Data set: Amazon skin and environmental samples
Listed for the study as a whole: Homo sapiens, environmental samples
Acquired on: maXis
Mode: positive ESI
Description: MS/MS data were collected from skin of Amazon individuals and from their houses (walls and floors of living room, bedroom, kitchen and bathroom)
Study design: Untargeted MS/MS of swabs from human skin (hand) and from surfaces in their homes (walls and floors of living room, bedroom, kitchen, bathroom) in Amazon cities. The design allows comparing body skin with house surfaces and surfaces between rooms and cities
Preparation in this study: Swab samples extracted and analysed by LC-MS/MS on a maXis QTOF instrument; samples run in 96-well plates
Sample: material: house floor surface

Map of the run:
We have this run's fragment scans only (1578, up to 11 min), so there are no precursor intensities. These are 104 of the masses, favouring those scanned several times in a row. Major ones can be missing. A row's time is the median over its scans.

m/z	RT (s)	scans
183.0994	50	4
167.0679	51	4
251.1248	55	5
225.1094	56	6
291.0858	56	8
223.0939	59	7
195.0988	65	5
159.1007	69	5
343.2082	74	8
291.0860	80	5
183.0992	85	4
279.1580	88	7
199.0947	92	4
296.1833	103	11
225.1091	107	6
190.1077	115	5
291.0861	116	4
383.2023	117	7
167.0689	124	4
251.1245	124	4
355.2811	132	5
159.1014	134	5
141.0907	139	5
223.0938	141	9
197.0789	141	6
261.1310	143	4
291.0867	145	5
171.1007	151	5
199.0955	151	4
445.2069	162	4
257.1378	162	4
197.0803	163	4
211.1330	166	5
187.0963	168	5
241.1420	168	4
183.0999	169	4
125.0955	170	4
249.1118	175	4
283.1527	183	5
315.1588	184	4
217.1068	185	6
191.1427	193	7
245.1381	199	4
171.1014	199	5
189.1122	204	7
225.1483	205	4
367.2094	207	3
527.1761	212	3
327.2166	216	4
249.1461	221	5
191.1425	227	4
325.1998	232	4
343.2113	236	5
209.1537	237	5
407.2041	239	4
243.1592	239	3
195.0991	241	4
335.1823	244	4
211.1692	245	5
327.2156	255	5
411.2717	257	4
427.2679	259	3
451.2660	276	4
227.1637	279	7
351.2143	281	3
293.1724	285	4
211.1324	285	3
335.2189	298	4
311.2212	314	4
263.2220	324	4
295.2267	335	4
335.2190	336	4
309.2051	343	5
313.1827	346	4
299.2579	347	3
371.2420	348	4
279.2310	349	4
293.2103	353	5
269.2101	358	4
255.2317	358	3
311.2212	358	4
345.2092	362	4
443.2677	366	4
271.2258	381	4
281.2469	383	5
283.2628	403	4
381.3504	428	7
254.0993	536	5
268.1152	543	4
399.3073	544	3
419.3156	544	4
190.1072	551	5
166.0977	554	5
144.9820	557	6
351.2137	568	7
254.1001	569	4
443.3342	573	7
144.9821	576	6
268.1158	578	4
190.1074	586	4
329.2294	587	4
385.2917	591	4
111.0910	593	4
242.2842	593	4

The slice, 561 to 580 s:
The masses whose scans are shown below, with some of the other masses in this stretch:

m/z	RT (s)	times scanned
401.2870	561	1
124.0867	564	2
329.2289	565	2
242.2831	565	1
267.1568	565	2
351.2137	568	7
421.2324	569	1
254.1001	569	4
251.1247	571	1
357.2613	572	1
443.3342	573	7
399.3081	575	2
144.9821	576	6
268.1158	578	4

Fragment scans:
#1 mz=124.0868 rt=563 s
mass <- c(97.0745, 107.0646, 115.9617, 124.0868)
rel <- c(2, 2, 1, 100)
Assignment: The ion is C6H10N3+. This scan alone may not settle the call.

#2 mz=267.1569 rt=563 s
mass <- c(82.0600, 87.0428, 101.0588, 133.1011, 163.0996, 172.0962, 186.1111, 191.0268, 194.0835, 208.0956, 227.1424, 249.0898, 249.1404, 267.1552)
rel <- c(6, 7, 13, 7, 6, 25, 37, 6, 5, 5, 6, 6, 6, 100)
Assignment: No confident formula. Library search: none.

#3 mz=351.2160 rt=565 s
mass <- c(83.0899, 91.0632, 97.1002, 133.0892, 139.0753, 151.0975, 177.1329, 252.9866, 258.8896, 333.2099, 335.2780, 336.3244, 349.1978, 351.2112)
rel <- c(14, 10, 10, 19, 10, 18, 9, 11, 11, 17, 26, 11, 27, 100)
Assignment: Fragments with one fitting formula: 97.1002 C7H13+. No confident formula. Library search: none.

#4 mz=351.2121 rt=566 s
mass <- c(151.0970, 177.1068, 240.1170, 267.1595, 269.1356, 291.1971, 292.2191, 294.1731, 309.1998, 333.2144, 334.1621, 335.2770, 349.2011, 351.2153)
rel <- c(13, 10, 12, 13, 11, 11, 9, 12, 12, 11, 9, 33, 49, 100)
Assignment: Neutral losses: C2H2O to 309.1998. No confident formula. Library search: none.

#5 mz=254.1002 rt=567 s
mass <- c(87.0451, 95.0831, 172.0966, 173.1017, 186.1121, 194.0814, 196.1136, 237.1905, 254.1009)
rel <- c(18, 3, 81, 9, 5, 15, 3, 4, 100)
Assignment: Likely formula C10H17NO5 ([M+Na]+, ion C10H17NNaO5+). Another ion of the same compound would help confirm this.
Annotated peaks: 87.0451 C4H7O2+ (C6H10NNaO3 lost); 172.0966 C8H14NO3+ (C2H3NaO2 lost); 186.1121 C9H16NO3+ (CHNaO2 lost); 194.0814 C10H12NO3+; 254.1009 C10H17NNaO5+ (precursor)

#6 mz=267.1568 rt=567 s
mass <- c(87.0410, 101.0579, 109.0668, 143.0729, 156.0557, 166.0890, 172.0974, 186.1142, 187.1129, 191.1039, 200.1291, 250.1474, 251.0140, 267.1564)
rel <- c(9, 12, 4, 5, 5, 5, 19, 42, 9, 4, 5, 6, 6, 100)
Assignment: Best ion formula, uncertain: C13H24NaO4+. The call may need more than this one scan.

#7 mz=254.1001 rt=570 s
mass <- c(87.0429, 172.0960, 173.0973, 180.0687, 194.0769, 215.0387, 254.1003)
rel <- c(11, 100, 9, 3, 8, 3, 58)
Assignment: [M+Na]+ of C10H17NO5; best candidate, uncertain: 2-[acetyl(2-acetyloxyethyl)amino]ethyl acetate, CC(=O)OCCN(CCOC(C)=O)C(C)=O. Class: Carboxylic acids and derivatives. This scan alone may not settle the call.
Candidates for C10H17NO5 [M+Na]+, with the chance of each: 2-[acetyl(2-acetyloxyethyl)amino]ethyl acetate, CC(=O)OCCN(CCOC(C)=O)C(C)=O (53%); other (47%)
Annotated peaks: 172.0960 C8H14NO3+ (C2H3NaO2 lost); 254.1003 C10H17NNaO5+ (precursor)

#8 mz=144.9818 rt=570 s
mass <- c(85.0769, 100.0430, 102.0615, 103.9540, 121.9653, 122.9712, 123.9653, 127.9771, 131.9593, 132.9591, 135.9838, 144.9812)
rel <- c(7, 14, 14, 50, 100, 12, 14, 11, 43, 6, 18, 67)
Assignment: Reads as inorganic or metal-containing ion.

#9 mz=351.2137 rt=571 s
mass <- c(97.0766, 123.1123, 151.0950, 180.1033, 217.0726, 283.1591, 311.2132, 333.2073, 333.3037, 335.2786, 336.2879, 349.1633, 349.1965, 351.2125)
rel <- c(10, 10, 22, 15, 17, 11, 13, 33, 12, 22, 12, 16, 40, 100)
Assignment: Best ion formula, uncertain: C18H32NaO5+. The call may need more than this one scan.

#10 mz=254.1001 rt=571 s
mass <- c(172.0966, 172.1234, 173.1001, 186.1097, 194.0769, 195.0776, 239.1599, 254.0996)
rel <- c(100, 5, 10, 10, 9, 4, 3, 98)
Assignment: [M+Na]+ of C10H17NO5; best candidate, uncertain: 2-[acetyl(2-acetyloxyethyl)amino]ethyl acetate, CC(=O)OCCN(CCOC(C)=O)C(C)=O. This scan alone may not settle the call.
Candidates for C10H17NO5 [M+Na]+, with the chance of each: 2-[acetyl(2-acetyloxyethyl)amino]ethyl acetate, CC(=O)OCCN(CCOC(C)=O)C(C)=O (54%); other (46%)
Annotated peaks: 172.0966 C8H14NO3+ (C2H3NaO2 lost); 254.0996 C10H17NNaO5+ (precursor)

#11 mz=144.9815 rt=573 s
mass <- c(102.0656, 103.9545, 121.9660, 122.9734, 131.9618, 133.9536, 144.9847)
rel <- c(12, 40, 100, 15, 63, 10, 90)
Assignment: Reads as inorganic or metal-containing ion.

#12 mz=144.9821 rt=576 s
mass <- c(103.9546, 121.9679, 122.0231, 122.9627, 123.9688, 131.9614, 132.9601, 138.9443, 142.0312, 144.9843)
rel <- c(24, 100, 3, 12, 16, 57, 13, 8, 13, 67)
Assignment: Reads as inorganic or metal-containing ion.

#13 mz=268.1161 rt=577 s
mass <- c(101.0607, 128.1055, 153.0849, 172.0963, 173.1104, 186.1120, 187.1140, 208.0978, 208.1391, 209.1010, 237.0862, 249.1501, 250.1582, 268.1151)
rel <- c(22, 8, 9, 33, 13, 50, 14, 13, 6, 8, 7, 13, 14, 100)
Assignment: Likely formula C11H19NO5 ([M+Na]+, ion C11H19NNaO5+). This scan alone may not settle the call.
Candidates for C11H19NO5 [M+Na]+, with the chance of each: CC(=O)OCCCN(CCOC(C)=O)C(C)=O (in silico) (7%); CC(=O)OCCN1CCC(O)C1COC(C)=O (3%); other (90%)
Annotated peaks: 101.0607 C5H9O2+ (C6H10NNaO3 lost); 172.0963 C8H14NO3+ (C3H5NaO2 lost); 186.1120 C9H16NO3+ (C2H3NaO2 lost); 208.0978 C11H14NO3+; 268.1151 C11H19NNaO5+ (precursor)

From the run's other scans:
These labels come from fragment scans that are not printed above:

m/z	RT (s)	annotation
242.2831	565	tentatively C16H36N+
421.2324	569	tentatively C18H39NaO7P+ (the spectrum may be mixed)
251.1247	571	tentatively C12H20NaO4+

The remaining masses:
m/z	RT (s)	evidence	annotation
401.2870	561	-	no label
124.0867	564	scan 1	probably C6H10N3+
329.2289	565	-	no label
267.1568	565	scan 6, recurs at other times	tentatively C13H24NaO4+ (perhaps background, or a peak's tail)
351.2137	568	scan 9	tentatively C18H32NaO5+
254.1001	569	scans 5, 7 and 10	tentatively 2-[acetyl(2-acetyloxyethyl)amino]ethyl acetate, C10H17NO5 [M+Na]+, usually a lab contaminant
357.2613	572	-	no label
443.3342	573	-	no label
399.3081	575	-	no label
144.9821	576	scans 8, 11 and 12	probably an inorganic or metal-containing ion
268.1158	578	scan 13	probably C11H19NO5 [M+Na]+